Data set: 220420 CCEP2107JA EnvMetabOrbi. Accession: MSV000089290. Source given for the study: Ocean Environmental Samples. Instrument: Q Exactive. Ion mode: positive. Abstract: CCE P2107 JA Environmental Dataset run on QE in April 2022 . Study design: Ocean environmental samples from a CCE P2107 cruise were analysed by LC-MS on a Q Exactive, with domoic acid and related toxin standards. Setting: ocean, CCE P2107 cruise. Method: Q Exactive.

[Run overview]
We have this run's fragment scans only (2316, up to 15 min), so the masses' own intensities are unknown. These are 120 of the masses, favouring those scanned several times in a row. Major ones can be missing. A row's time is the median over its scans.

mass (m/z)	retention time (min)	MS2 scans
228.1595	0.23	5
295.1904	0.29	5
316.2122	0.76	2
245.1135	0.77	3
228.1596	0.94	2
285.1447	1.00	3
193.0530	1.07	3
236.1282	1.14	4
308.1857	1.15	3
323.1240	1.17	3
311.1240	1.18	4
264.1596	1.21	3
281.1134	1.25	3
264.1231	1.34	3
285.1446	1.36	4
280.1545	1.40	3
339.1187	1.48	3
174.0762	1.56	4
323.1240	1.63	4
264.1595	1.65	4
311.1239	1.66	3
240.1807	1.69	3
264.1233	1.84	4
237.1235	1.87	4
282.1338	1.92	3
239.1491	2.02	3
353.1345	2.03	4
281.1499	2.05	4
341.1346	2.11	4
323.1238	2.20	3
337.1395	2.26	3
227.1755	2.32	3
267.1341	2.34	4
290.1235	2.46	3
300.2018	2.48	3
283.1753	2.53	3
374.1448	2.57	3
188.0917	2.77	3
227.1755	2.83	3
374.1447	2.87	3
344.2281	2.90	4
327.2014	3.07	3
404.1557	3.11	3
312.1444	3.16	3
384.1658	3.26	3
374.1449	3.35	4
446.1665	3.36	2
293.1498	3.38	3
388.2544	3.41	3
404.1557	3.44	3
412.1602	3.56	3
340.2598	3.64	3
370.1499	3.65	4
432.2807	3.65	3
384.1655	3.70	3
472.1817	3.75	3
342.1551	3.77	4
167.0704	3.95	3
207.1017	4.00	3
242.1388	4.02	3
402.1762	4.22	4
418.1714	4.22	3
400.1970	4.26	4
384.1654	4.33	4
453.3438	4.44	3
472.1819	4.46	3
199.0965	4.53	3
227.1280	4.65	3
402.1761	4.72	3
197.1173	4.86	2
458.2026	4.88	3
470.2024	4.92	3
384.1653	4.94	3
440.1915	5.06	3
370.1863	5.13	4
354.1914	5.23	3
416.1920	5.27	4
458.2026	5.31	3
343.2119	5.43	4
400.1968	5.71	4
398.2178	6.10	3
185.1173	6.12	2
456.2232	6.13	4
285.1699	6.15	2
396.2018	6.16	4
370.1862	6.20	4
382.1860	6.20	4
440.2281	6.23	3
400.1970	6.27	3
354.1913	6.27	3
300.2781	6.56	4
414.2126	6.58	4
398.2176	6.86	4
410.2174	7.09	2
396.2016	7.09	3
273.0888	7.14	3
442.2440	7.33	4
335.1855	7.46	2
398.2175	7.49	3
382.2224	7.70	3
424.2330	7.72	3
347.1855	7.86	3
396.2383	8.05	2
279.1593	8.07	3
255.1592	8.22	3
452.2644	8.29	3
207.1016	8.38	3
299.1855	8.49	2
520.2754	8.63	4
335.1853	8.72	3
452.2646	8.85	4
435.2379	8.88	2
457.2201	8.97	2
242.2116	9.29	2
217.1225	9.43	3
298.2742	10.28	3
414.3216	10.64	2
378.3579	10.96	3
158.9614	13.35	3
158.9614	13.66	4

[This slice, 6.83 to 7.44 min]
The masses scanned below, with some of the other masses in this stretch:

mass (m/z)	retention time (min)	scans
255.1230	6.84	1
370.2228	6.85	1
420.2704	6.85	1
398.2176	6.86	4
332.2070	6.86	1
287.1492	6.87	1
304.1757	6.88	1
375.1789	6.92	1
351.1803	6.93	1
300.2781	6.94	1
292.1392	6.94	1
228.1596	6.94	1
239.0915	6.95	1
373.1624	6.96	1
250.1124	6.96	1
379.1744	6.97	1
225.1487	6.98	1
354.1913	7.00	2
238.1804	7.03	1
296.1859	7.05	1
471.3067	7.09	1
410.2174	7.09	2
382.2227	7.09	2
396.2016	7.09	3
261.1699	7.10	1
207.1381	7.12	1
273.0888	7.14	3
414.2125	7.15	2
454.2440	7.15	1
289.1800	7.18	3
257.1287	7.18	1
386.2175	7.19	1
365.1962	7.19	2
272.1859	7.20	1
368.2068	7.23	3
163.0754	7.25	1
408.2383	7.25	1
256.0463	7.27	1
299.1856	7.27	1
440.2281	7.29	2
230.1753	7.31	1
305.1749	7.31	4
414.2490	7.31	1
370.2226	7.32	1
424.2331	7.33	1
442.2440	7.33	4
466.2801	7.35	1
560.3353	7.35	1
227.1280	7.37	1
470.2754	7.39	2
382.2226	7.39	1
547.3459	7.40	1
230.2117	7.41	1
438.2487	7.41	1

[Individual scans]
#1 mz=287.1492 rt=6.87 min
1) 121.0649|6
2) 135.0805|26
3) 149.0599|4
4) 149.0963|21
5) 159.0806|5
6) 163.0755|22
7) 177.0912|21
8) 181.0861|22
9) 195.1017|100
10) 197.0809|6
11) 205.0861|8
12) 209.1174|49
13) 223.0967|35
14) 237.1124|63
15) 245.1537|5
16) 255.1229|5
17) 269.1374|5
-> Ion C14H23O6+, likely [M+H]+ of C14H22O6; structure open.
Fragment ions: 121.0649 C8H9O+ (loss of C6H14O5) | 135.0805 C9H11O+ (loss of C5H12O5) | 149.0599 C9H9O2+ | 149.0963 C10H13O+ (loss of C4H10O5) | 159.0806 C11H11O+ | 177.0912 C11H13O2+ | 181.0861 C10H13O3+ (loss of C4H10O3) | 195.1017 C11H15O3+ (loss of C3H8O3) | 197.0809 C10H13O4+ (loss of C4H10O2) | 205.0861 C12H13O3+ | 209.1174 C12H17O3+ (loss of C2H6O3) | 223.0967 C12H15O4+ | 237.1124 C13H17O4+ | 255.1229 C13H19O5+ (loss of CH4O)

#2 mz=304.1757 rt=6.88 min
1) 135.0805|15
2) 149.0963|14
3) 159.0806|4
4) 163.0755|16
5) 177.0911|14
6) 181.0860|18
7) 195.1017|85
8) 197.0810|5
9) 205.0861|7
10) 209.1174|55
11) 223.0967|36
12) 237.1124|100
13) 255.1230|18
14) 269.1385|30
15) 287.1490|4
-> Comes out with scan 1, and together they fit one molecule, C14H22O6, as [M+H]+ there and [M+NH4]+ here. The ion is then C14H26NO6+.
Fragment ions: 135.0805 C9H11O+ | 149.0963 C10H13O+ | 159.0806 C11H11O+ | 163.0755 C10H11O2+ | 177.0911 C11H13O2+ | 195.1017 C11H15O3+ | 205.0861 C12H13O3+ | 209.1174 C12H17O3+ | 223.0967 C12H15O4+ | 237.1124 C13H17O4+ | 255.1230 C13H19O5+ | 269.1385 C14H21O5+ (loss of H2O + NH3) | 287.1490 C14H23O6+ (loss of NH3)

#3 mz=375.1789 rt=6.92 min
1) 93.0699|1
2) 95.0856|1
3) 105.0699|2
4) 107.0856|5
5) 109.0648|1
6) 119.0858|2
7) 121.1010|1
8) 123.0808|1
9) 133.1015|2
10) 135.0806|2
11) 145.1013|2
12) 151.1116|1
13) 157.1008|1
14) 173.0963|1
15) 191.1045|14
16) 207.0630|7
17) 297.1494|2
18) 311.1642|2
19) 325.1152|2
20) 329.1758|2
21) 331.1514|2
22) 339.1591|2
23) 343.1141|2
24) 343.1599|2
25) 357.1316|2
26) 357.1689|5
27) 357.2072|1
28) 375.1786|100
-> Ion formula probably C19H28NaO6+. This ion alone may not settle the call.
Fragment ions: 93.0699 C7H9+ | 95.0856 C7H11+ | 105.0699 C8H9+ | 107.0856 C8H11+ | 109.0648 C7H9O+ | 119.0858 C9H11+ | 121.1010 C9H13+ | 123.0808 C8H11O+ | 133.1015 C10H13+ | 135.0806 C9H11O+ | 145.1013 C11H13+ | 151.1116 C10H15O+ | 157.1008 C12H13+ | 173.0963 C12H13O+ | 191.1045 C10H16NaO2+ (loss of C9H12O4) | 207.0630 C9H12NaO4+ (loss of C10H16O2) | 297.1494 C19H21O3+ | 331.1514 C17H24NaO5+ (loss of C2H4O) | 375.1786 C19H28NaO6+ (precursor)

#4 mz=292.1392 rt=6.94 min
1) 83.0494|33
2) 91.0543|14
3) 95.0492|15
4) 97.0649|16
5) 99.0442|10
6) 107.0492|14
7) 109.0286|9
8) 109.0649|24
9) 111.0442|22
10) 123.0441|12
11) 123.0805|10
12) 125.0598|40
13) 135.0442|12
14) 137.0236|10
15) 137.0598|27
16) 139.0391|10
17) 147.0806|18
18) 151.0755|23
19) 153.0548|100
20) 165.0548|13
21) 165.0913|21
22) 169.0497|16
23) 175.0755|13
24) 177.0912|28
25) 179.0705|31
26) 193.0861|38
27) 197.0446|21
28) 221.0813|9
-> Ion C12H22NO7+, likely [M+NH4]+ of C12H18O7; structure open.
Fragment ions: 83.0494 C5H7O+ | 91.0543 C7H7+ | 95.0492 C6H7O+ (loss of C6H15NO6) | 97.0649 C6H9O+ (loss of C6H13NO6) | 99.0442 C5H7O2+ (loss of C7H15NO5) | 107.0492 C7H7O+ | 109.0286 C6H5O2+ | 109.0649 C7H9O+ (loss of C5H13NO6) | 111.0442 C6H7O2+ (loss of C6H15NO5) | 123.0441 C7H7O2+ | 123.0805 C8H11O+ (loss of C4H11NO6) | 125.0598 C7H9O2+ (loss of C5H13NO5) | 135.0442 C8H7O2+ | 137.0236 C7H5O3+ | 137.0598 C8H9O2+ | 139.0391 C7H7O3+ | 147.0806 C10H11O+ | 151.0755 C9H11O2+ | 153.0548 C8H9O3+ | 165.0548 C9H9O3+ | 165.0913 C10H13O2+ | 175.0755 C11H11O2+ | 177.0912 C11H13O2+ | 179.0705 C10H11O3+ | 193.0861 C11H13O3+ | 197.0446 C9H9O5+ | 221.0813 C12H13O4+

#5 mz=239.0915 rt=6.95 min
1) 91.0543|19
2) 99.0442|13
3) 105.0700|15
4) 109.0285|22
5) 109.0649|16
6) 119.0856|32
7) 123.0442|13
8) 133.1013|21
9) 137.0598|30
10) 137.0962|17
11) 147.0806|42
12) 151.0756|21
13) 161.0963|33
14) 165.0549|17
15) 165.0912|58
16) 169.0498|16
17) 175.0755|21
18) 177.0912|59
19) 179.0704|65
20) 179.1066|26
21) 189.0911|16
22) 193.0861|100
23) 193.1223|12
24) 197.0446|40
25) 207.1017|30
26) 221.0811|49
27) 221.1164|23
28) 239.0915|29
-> Ion C12H15O5+, likely [M+H]+ of C12H14O5; structure open.
Fragment ions: 91.0543 C7H7+ (loss of C5H8O5) | 99.0442 C5H7O2+ (loss of C7H8O3) | 105.0700 C8H9+ (loss of C4H6O5) | 109.0285 C6H5O2+ (loss of C6H10O3) | 109.0649 C7H9O+ (loss of C5H6O4) | 119.0856 C9H11+ (loss of C3H4O5) | 123.0442 C7H7O2+ (loss of C5H8O3) | 133.1013 C10H13+ (loss of C2H2O5) | 137.0598 C8H9O2+ (loss of C4H6O3) | 137.0962 C9H13O+ (loss of C3H2O4) | 147.0806 C10H11O+ (loss of C2H4O4) | 151.0756 C9H11O2+ (loss of C3H4O3) | 161.0963 C11H13O+ (loss of CH2O4) | 165.0549 C9H9O3+ (loss of C3H6O2) | 165.0912 C10H13O2+ (loss of C2H2O3) | 169.0498 C8H9O4+ (loss of C4H6O) | 175.0755 C11H11O2+ (loss of CH2O2 + H2O) | 177.0912 C11H13O2+ (loss of CH2O3) | 179.0704 C10H11O3+ (loss of C2H4O2) | 193.0861 C11H13O3+ (loss of CH2O2) | 197.0446 C9H9O5+ (loss of C3H6) | 221.0811 C12H13O4+ (loss of H2O) | 239.0915 C12H15O5+ (precursor)

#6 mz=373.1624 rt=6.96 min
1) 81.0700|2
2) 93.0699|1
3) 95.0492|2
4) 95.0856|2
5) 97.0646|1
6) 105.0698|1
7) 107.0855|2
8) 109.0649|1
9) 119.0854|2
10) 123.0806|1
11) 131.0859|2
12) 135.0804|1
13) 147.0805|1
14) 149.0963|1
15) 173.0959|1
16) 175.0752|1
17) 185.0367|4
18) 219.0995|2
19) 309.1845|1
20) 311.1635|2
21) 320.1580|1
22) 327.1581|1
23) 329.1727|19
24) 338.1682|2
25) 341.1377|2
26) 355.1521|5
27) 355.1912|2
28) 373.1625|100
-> Ion C19H26NaO6+, likely [M+Na]+ of C19H26O6; structure open.
Fragment ions: 81.0700 C6H9+ | 93.0699 C7H9+ | 95.0492 C6H7O+ | 95.0856 C7H11+ | 97.0646 C6H9O+ | 105.0698 C8H9+ | 107.0855 C8H11+ | 109.0649 C7H9O+ | 119.0854 C9H11+ | 123.0806 C8H11O+ | 131.0859 C10H11+ | 135.0804 C9H11O+ | 147.0805 C10H11O+ | 149.0963 C10H13O+ | 173.0959 C12H13O+ | 175.0752 C11H11O2+ (loss of C8H15NaO4) | 219.0995 C11H16NaO3+ (loss of C8H10O3) | 329.1727 C18H26NaO4+ (loss of CO2) | 355.1521 C19H24NaO5+ (loss of H2O) | 373.1625 C19H26NaO6+ (precursor)

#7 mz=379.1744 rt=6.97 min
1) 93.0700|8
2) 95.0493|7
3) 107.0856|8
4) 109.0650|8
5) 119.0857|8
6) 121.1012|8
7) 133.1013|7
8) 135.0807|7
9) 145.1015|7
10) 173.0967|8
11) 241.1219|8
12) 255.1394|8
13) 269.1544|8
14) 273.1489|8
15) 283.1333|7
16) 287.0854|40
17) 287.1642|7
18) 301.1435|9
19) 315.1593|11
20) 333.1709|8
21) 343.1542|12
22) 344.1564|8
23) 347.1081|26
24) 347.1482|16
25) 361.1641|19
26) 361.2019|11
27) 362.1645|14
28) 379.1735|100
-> Ion C20H27O7+, likely [M+H]+ of C20H26O7; structure open.
Fragment ions: 93.0700 C7H9+ | 95.0493 C6H7O+ | 107.0856 C8H11+ | 109.0650 C7H9O+ | 119.0857 C9H11+ | 121.1012 C9H13+ | 133.1013 C10H13+ | 135.0807 C9H11O+ | 145.1015 C11H13+ | 173.0967 C12H13O+ | 241.1219 C16H17O2+ (loss of C4H10O5) | 269.1544 C18H21O2+ (loss of C2H6O5) | 273.1489 C17H21O3+ (loss of C3H6O4) | 283.1333 C18H19O3+ | 287.1642 C18H23O3+ (loss of C2H4O4) | 301.1435 C18H21O4+ (loss of C2H6O3) | 315.1593 C19H23O4+ (loss of CH2O2 + H2O) | 333.1709 C19H25O5+ (loss of CH2O2) | 343.1542 C20H23O5+ (loss of 2 H2O) | 361.1641 C20H25O6+ (loss of H2O) | 379.1735 C20H27O7+ (precursor)

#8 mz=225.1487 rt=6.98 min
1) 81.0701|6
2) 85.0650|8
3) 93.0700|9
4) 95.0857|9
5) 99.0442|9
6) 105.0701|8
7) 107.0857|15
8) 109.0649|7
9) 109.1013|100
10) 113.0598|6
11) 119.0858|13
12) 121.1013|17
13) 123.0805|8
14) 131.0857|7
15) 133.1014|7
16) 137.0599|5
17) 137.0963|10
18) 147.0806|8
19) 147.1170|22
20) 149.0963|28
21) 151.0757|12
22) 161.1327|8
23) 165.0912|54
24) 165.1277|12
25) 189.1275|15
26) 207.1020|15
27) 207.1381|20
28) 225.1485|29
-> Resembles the [M+H]+ spectrum of 7-methylidene-10-oxo-4-propan-2-ylundec-5-enoic acid (C=C(C=CC(CCC(=O)O)C(C)C)CCC(C)=O, m/z 253.1798); the precursor differs by -C2H4. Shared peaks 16, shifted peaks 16. That gives C13H20O3 ([M+H]+). The scaffold is a hypothesis.
Fragment ions: 81.0701 C6H9+ (loss of C7H12O3) | 85.0650 C5H9O+ (loss of C8H12O2) | 93.0700 C7H9+ (loss of C6H12O3) | 95.0857 C7H11+ (loss of C6H10O3) | 99.0442 C5H7O2+ (loss of C8H14O) | 105.0701 C8H9+ (loss of C5H12O3) | 107.0857 C8H11+ (loss of C5H10O3) | 109.0649 C7H9O+ (loss of C6H12O2) | 109.1013 C8H13+ (loss of C5H8O3) | 113.0598 C6H9O2+ (loss of C7H12O) | 119.0858 C9H11+ (loss of C4H10O3) | 121.1013 C9H13+ (loss of C4H8O3) | 123.0805 C8H11O+ (loss of C5H10O2) | 131.0857 C10H11+ | 133.1014 C10H13+ (loss of C3H8O3) | 137.0599 C8H9O2+ (loss of C5H12O) | 137.0963 C9H13O+ (loss of C4H8O2) | 147.0806 C10H11O+ | 147.1170 C11H15+ (loss of C2H6O3) | 149.0963 C10H13O+ (loss of C3H8O2) | 151.0757 C9H11O2+ (loss of C4H10O) | 161.1327 C12H17+ (loss of CH2O2 + H2O) | 165.0912 C10H13O2+ (loss of C3H8O) | 165.1277 C11H17O+ (loss of C2H4O2) | 189.1275 C13H17O+ (loss of 2 H2O) | 207.1381 C13H19O2+ (loss of H2O) | 225.1485 C13H21O3+ (precursor)

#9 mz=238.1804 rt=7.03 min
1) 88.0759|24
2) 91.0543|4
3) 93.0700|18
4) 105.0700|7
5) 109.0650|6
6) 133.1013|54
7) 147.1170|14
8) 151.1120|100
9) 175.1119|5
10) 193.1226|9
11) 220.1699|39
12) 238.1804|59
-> Ion C14H24NO2+, likely [M+H]+ of C14H23NO2; structure open.
Fragment ions: 88.0759 C4H10NO+ (loss of C10H14O) | 91.0543 C7H7+ (loss of C7H17NO2) | 93.0700 C7H9+ (loss of C7H15NO2) | 105.0700 C8H9+ (loss of C6H15NO2) | 109.0650 C7H9O+ (loss of C7H15NO) | 133.1013 C10H13+ (loss of C4H11NO2) | 147.1170 C11H15+ (loss of C3H9NO2) | 151.1120 C10H15O+ (loss of C4H9NO) | 175.1119 C12H15O+ | 193.1226 C12H17O2+ (loss of C2H7N) | 220.1699 C14H22NO+ (loss of H2O) | 238.1804 C14H24NO2+ (precursor)

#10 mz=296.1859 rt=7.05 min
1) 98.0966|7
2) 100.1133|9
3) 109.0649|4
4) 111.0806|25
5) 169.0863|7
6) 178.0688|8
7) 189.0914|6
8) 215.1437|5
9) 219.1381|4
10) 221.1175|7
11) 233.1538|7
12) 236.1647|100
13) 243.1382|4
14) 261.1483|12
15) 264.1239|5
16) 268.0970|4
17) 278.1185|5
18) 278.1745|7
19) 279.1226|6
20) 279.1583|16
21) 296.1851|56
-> The ion is C16H26NO4+.
Fragment ions: 98.0966 C6H12N+ (loss of C10H14O4) | 109.0649 C7H9O+ (loss of C9H17NO3) | 111.0806 C7H11O+ (loss of C9H15NO3) | 169.0863 C9H13O3+ (loss of C7H13NO) | 215.1437 C15H19O+ | 219.1381 C14H19O2+ (loss of C2H7NO2) | 221.1175 C13H17O3+ (loss of C3H9NO) | 233.1538 C15H21O2+ (loss of CH5NO2) | 236.1647 C14H22NO2+ (loss of C2H4O2) | 243.1382 C16H19O2+ (loss of 2 H2O + NH3) | 261.1483 C16H21O3+ (loss of H2O + NH3) | 278.1745 C16H24NO3+ (loss of H2O) | 296.1851 C16H26NO4+ (precursor)

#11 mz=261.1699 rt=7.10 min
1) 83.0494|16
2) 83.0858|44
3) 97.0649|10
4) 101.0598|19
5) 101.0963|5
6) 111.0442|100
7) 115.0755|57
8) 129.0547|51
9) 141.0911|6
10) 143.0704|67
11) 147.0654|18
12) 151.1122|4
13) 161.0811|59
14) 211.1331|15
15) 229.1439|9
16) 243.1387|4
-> Ion C13H25O5+, likely [M+H]+ of C13H24O5; structure open.
Candidates for C13H24O5 [M+H]+, with the chance of each: 6-O-(6-hydroxyhexyl) 1-O-methyl hexanedioate, COC(=O)CCCCC(=O)OCCCCCCO (10%) | something else (90%)
Fragment ions: 83.0494 C5H7O+ (loss of C8H18O4) | 83.0858 C6H11+ (loss of C7H14O5) | 97.0649 C6H9O+ (loss of C7H16O4) | 101.0598 C5H9O2+ (loss of C8H16O3) | 101.0963 C6H13O+ (loss of C7H12O4) | 111.0442 C6H7O2+ | 115.0755 C6H11O2+ (loss of C7H14O3) | 129.0547 C6H9O3+ (loss of C7H16O2) | 141.0911 C8H13O2+ (loss of C5H12O3) | 143.0704 C7H11O3+ (loss of C6H14O2) | 147.0654 C6H11O4+ (loss of C7H14O) | 151.1122 C10H15O+ | 161.0811 C7H13O4+ (loss of C6H12O) | 211.1331 C12H19O3+ | 229.1439 C12H21O4+ (loss of CH4O)

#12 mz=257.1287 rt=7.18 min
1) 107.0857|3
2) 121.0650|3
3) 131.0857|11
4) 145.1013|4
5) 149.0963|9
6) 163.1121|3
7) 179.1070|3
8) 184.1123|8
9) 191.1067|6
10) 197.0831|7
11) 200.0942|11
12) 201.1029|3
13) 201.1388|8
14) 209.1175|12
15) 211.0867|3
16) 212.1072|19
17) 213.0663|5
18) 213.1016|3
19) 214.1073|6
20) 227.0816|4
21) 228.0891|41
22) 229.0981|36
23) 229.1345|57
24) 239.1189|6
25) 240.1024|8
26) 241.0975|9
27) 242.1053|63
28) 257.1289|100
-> The ion is C15H17N2O2+.
Fragment ions: 107.0857 C8H11+ (loss of C7H6N2O2) | 121.0650 C8H9O+ (loss of C7H8N2O) | 131.0857 C10H11+ (loss of C5H6N2O2) | 145.1013 C11H13+ (loss of C4H4N2O2) | 149.0963 C10H13O+ (loss of C5H4N2O) | 163.1121 C11H15O+ (loss of C4H2N2O) | 179.1070 C11H15O2+ (loss of C4H2N2) | 184.1123 C13H14N+ (loss of C2H3NO2) | 191.1067 C12H15O2+ (loss of C3H2N2) | 197.0831 C13H11NO+• | 200.0942 C12H12N2O+• | 201.1029 C12H13N2O+ (loss of C3H4O) | 201.1388 C13H17N2+ (loss of C2O2) | 211.0867 C13H11N2O+ (loss of C2H6O) | 212.1072 C14H14NO+ (loss of CH3NO) | 213.0663 C12H9N2O2+ (loss of C3H8) | 213.1016 C13H13N2O+ (loss of C2H4O) | 227.0816 C13H11N2O2+ (loss of C2H6) | 228.0891 C13H12N2O2+• | 229.0981 C13H13N2O2+ (loss of C2H4) | 229.1345 C14H17N2O+ (loss of CO) | 239.1189 C15H15N2O+ (loss of H2O) | 240.1024 C15H14NO2+ (loss of NH3) | 241.0975 C14H13N2O2+ (loss of CH4) | 242.1053 C14H14N2O2+• | 257.1289 C15H17N2O2+ (precursor)

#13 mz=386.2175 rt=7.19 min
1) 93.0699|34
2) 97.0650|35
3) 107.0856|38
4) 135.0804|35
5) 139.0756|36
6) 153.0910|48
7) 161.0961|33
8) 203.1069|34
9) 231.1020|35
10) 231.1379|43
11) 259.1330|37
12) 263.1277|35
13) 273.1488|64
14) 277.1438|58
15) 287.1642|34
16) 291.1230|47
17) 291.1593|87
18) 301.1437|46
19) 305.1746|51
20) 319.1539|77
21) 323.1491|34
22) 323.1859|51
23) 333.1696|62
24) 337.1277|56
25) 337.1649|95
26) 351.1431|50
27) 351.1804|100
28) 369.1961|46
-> Ion C19H32NO7+, likely [M+NH4]+ of C19H28O7; structure open.
Fragment ions: 93.0699 C7H9+ | 97.0650 C6H9O+ | 107.0856 C8H11+ | 135.0804 C9H11O+ | 139.0756 C8H11O2+ | 153.0910 C9H13O2+ | 161.0961 C11H13O+ | 203.1069 C13H15O2+ | 259.1330 C16H19O3+ | 273.1488 C17H21O3+ | 277.1438 C16H21O4+ | 287.1642 C18H23O3+ | 291.1230 C16H19O5+ | 291.1593 C17H23O4+ | 301.1437 C18H21O4+ | 305.1746 C18H25O4+ | 319.1539 C18H23O5+ | 323.1491 C17H23O6+ | 323.1859 C18H27O5+ (loss of CH5NO2) | 333.1696 C19H25O5+ (loss of 2 H2O + NH3) | 337.1649 C18H25O6+ | 351.1804 C19H27O6+ (loss of H2O + NH3)

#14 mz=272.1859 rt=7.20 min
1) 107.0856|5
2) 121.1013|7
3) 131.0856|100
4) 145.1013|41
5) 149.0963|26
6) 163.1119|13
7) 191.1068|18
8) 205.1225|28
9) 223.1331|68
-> Ion C14H26NO4+, likely [M+NH4]+ of C14H22O4; structure open.
Candidates for C14H22O4 [M+NH4]+, with the chance of each: COC(=O)CC1CCC(=O)C1CC=CC(C)OC (10%) | something else (90%)
Fragment ions: 107.0856 C8H11+ (loss of C6H15NO4) | 121.1013 C9H13+ (loss of C5H13NO4) | 131.0856 C10H11+ | 145.1013 C11H13+ | 149.0963 C10H13O+ | 163.1119 C11H15O+ | 191.1068 C12H15O2+ | 205.1225 C13H17O2+ | 223.1331 C13H19O3+

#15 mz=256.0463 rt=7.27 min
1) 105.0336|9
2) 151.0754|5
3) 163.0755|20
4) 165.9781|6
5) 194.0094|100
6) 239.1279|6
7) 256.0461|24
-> [M+H]+ of C11H13NO2S2, probably 2-[2-(1,3-benzothiazol-2-ylsulfanyl)ethoxy]ethanol, OCCOCCSc1nc2ccccc2s1.
Candidates for C11H13NO2S2 [M+H]+, with the chance of each: 2-[2-(1,3-benzothiazol-2-ylsulfanyl)ethoxy]ethanol, OCCOCCSc1nc2ccccc2s1 (76%) | something else (24%)
Fragment ions: 105.0336 C7H5O+ (loss of C4H9NOS2) | 151.0754 C9H11O2+ (loss of C2H3NS2) | 163.0755 C10H11O2+ (loss of CH3NS2) | 165.9781 C7H4NS2+ from *Sc1nc2ccccc2s1 | 194.0094 C9H8NS2+ from *CCSc1nc2ccccc2s1 | 256.0461 C11H14NO2S2+ (precursor)

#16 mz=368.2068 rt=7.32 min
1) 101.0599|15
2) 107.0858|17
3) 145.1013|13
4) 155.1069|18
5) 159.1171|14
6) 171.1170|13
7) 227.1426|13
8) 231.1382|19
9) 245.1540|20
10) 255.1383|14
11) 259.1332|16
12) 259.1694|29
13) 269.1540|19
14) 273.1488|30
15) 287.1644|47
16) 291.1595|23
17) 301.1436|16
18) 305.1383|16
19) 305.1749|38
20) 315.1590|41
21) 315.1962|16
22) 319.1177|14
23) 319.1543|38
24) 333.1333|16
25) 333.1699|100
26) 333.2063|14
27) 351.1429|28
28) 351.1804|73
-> Ion C19H30NO6+, likely [M+NH4]+ of C19H26O6; structure open.
Fragment ions: 101.0599 C5H9O2+ | 107.0858 C8H11+ | 145.1013 C11H13+ | 155.1069 C9H15O2+ | 159.1171 C12H15+ | 171.1170 C13H15+ (loss of C6H15NO6) | 227.1426 C16H19O+ | 231.1382 C15H19O2+ (loss of C4H11NO4) | 245.1540 C16H21O2+ (loss of C3H9NO4) | 255.1383 C17H19O2+ | 259.1332 C16H19O3+ | 259.1694 C17H23O2+ (loss of C2H7NO4) | 269.1540 C18H21O2+ | 273.1488 C17H21O3+ | 287.1644 C18H23O3+ | 291.1595 C17H23O4+ (loss of C2H7NO2) | 301.1436 C18H21O4+ | 305.1383 C17H21O5+ | 305.1749 C18H25O4+ (loss of CH5NO2) | 315.1590 C19H23O4+ (loss of 2 H2O + NH3) | 319.1543 C18H23O5+ | 333.1699 C19H25O5+ (loss of H2O + NH3) | 351.1804 C19H27O6+ (loss of NH3)

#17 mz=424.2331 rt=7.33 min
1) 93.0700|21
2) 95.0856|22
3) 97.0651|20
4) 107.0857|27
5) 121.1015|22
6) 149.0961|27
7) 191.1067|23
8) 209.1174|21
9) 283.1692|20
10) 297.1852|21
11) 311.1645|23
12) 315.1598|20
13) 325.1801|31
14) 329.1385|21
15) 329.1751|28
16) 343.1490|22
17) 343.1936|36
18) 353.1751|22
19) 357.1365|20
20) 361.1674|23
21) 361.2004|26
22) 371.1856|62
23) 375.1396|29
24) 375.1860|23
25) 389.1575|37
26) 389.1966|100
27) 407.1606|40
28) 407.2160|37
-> Ion C22H34NO7+, likely [M+NH4]+ of C22H30O7; structure open.
Fragment ions: 93.0700 C7H9+ | 95.0856 C7H11+ | 97.0651 C6H9O+ | 107.0857 C8H11+ | 121.1015 C9H13+ | 149.0961 C10H13O+ | 191.1067 C12H15O2+ | 209.1174 C12H17O3+ | 283.1692 C19H23O2+ | 297.1852 C20H25O2+ | 311.1645 C20H23O3+ | 315.1598 C19H23O4+ | 325.1801 C21H25O3+ | 329.1385 C19H21O5+ | 329.1751 C20H25O4+ | 353.1751 C22H25O4+ | 361.2004 C21H29O5+ (loss of CH5NO2) | 371.1856 C22H27O5+ (loss of 2 H2O + NH3) | 389.1966 C22H29O6+ (loss of H2O + NH3)

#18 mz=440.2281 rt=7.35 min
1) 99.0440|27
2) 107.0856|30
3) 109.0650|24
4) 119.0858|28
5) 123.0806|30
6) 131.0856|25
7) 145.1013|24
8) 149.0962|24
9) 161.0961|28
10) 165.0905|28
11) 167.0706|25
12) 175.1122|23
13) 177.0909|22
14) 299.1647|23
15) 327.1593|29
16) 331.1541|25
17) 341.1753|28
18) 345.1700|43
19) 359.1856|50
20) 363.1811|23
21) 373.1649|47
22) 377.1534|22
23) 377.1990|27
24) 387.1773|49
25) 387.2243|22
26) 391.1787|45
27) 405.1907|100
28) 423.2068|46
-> Ion C22H34NO8+, likely [M+NH4]+ of C22H30O8; structure open.
Fragment ions: 99.0440 C5H7O2+ | 107.0856 C8H11+ | 109.0650 C7H9O+ | 119.0858 C9H11+ | 123.0806 C8H11O+ | 131.0856 C10H11+ | 145.1013 C11H13+ | 149.0962 C10H13O+ | 161.0961 C11H13O+ | 165.0905 C10H13O2+ | 167.0706 C9H11O3+ | 175.1122 C12H15O+ | 177.0909 C11H13O2+ | 299.1647 C19H23O3+ | 327.1593 C20H23O4+ | 331.1541 C19H23O5+ | 341.1753 C21H25O4+ | 345.1700 C20H25O5+ | 359.1856 C21H27O5+ | 363.1811 C20H27O6+ (loss of C2H7NO2) | 373.1649 C21H25O6+ | 405.1907 C22H29O7+ (loss of H2O + NH3)

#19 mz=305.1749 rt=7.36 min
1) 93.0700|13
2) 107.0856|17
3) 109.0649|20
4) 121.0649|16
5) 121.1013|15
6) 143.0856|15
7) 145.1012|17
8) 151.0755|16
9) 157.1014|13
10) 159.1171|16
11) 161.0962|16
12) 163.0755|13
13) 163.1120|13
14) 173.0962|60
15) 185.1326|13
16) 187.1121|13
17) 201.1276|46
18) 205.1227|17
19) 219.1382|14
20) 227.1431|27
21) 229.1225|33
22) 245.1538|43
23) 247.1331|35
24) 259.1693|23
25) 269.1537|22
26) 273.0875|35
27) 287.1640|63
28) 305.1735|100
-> The ion is C18H25O4+.
Fragment ions: 93.0700 C7H9+ | 107.0856 C8H11+ (loss of C10H14O4) | 109.0649 C7H9O+ (loss of C11H16O3) | 121.0649 C8H9O+ (loss of C10H16O3) | 121.1013 C9H13+ (loss of C9H12O4) | 143.0856 C11H11+ (loss of C7H14O4) | 145.1012 C11H13+ (loss of C7H12O4) | 151.0755 C9H11O2+ (loss of C9H14O2) | 157.1014 C12H13+ (loss of C6H12O4) | 159.1171 C12H15+ (loss of C6H10O4) | 161.0962 C11H13O+ (loss of C7H12O3) | 163.0755 C10H11O2+ (loss of C8H14O2) | 163.1120 C11H15O+ (loss of C7H10O3) | 173.0962 C12H13O+ (loss of C6H12O3) | 185.1326 C14H17+ (loss of C4H8O4) | 187.1121 C13H15O+ (loss of C5H10O3) | 201.1276 C14H17O+ (loss of C4H8O3) | 205.1227 C13H17O2+ (loss of C5H8O2) | 219.1382 C14H19O2+ (loss of C4H6O2) | 227.1431 C16H19O+ (loss of C2H6O3) | 229.1225 C15H17O2+ (loss of C3H8O2) | 245.1538 C16H21O2+ (loss of C2H4O2) | 247.1331 C15H19O3+ (loss of C3H6O) | 259.1693 C17H23O2+ (loss of CH2O2) | 269.1537 C18H21O2+ (loss of 2 H2O) | 287.1640 C18H23O3+ (loss of H2O) | 305.1735 C18H25O4+ (precursor)

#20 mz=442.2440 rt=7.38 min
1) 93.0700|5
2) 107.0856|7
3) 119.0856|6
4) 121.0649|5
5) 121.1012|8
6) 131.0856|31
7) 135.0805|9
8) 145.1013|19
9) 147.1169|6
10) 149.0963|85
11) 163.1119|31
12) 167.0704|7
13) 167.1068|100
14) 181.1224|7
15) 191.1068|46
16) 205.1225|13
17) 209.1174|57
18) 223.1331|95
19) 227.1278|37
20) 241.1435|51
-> Ion C22H36NO8+, likely [M+NH4]+ of C22H32O8; structure open.
Fragment ions: 93.0700 C7H9+ | 107.0856 C8H11+ | 119.0856 C9H11+ | 121.0649 C8H9O+ | 121.1012 C9H13+ | 131.0856 C10H11+ | 135.0805 C9H11O+ | 145.1013 C11H13+ | 147.1169 C11H15+ | 149.0963 C10H13O+ | 163.1119 C11H15O+ | 167.0704 C9H11O3+ | 167.1068 C10H15O2+ | 181.1224 C11H17O2+ | 191.1068 C12H15O2+ | 205.1225 C13H17O2+ | 209.1174 C12H17O3+ | 223.1331 C13H19O3+ | 227.1278 C12H19O4+ | 241.1435 C13H21O4+

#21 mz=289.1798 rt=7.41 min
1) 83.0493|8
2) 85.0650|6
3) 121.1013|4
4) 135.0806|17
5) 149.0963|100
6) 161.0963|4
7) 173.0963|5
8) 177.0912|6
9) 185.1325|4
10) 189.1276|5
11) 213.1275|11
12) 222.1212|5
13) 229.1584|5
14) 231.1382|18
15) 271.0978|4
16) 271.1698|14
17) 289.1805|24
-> The ion is C18H25O3+.
Fragment ions: 83.0493 C5H7O+ | 85.0650 C5H9O+ | 121.1013 C9H13+ (loss of C9H12O3) | 135.0806 C9H11O+ (loss of C9H14O2) | 149.0963 C10H13O+ (loss of C8H12O2) | 161.0963 C11H13O+ (loss of C7H12O2) | 173.0963 C12H13O+ (loss of C6H12O2) | 177.0912 C11H13O2+ (loss of C7H12O) | 185.1325 C14H17+ (loss of C4H8O3) | 189.1276 C13H17O+ (loss of C5H8O2) | 213.1275 C15H17O+ (loss of C3H8O2) | 229.1584 C16H21O+ (loss of C2H4O2) | 231.1382 C15H19O2+ (loss of C3H6O) | 271.1698 C18H23O2+ (loss of H2O) | 289.1805 C18H25O3+ (precursor)

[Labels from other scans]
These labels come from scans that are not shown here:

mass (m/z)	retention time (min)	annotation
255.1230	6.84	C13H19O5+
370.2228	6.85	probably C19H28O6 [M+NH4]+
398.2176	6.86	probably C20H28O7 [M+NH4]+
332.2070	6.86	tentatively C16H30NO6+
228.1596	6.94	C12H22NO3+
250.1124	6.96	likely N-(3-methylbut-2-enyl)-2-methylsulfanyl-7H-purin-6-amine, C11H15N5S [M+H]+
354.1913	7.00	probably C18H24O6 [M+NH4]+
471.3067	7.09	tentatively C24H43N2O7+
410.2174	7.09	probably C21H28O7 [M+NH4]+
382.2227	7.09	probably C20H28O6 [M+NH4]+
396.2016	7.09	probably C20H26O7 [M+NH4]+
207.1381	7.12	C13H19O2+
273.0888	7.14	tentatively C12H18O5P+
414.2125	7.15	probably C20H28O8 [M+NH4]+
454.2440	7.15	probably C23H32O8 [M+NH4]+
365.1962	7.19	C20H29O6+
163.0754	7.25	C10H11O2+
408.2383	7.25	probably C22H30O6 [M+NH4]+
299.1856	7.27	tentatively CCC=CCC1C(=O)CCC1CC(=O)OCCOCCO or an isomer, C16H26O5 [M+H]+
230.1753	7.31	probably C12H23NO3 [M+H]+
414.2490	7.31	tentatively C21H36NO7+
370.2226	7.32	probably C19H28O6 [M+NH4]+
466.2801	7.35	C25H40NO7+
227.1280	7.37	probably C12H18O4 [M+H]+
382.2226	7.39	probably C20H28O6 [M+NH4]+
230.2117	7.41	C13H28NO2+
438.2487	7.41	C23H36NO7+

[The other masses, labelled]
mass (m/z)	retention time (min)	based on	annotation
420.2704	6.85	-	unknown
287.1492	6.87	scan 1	probably C14H22O6 [M+H]+
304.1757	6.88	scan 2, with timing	probably [M+NH4]+ of the molecule that gives 287.1492 (C14H22O6)
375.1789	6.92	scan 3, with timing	probably [M+Na]+ of the molecule that gives 370.2228 (C19H28O6)
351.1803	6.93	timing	probably [M+H]+ of the molecule that gives 373.1624 (C19H26O6)
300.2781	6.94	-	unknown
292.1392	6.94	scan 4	probably C12H18O7 [M+NH4]+
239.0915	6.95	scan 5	probably C12H14O5 [M+H]+
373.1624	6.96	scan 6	probably C19H26O6 [M+Na]+
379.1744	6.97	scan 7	probably C20H26O7 [M+H]+
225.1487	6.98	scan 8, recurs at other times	probably C13H20O3 [M+H]+ (perhaps background, or a peak's tail)
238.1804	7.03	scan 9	probably C14H23NO2 [M+H]+
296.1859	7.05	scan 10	C16H26NO4+
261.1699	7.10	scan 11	probably C13H24O5 [M+H]+
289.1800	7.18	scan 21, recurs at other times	C18H25O3+ (perhaps background, or a peak's tail)
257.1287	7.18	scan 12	C15H17N2O2+
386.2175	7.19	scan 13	probably C19H28O7 [M+NH4]+
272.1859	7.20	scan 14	probably C14H22O4 [M+NH4]+
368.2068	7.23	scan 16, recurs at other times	probably C19H26O6 [M+NH4]+ (perhaps background, or a peak's tail)
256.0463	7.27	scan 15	likely 2-[2-(1,3-benzothiazol-2-ylsulfanyl)ethoxy]ethanol, C11H13NO2S2 [M+H]+, usually a lab contaminant
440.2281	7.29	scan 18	probably C22H30O8 [M+NH4]+
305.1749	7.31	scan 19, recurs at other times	C18H25O4+ (perhaps background, or a peak's tail)
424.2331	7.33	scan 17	probably C22H30O7 [M+NH4]+
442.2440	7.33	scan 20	probably C22H32O8 [M+NH4]+
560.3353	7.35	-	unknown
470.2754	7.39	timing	probably [2M+NH4]+ of the molecule that gives 227.1280 (C12H18O4)
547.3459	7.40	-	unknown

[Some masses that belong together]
- At 6.85 min, 2 masses probably come from one molecule, C19H28O6: 370.2228 [M+NH4]+ and 375.1789 [M+Na]+.
- At 6.87 min, 2 masses probably come from one molecule, C14H22O6: 287.1492 [M+H]+ and 304.1757 [M+NH4]+.
- At 6.96 min, 2 masses probably come from one molecule, C19H26O6: 373.1624 [M+Na]+ and 351.1803 [M+H]+.
- At 7.37 min, 2 masses probably come from one molecule, C12H18O4: 227.1280 [M+H]+ and 470.2754 [2M+NH4]+.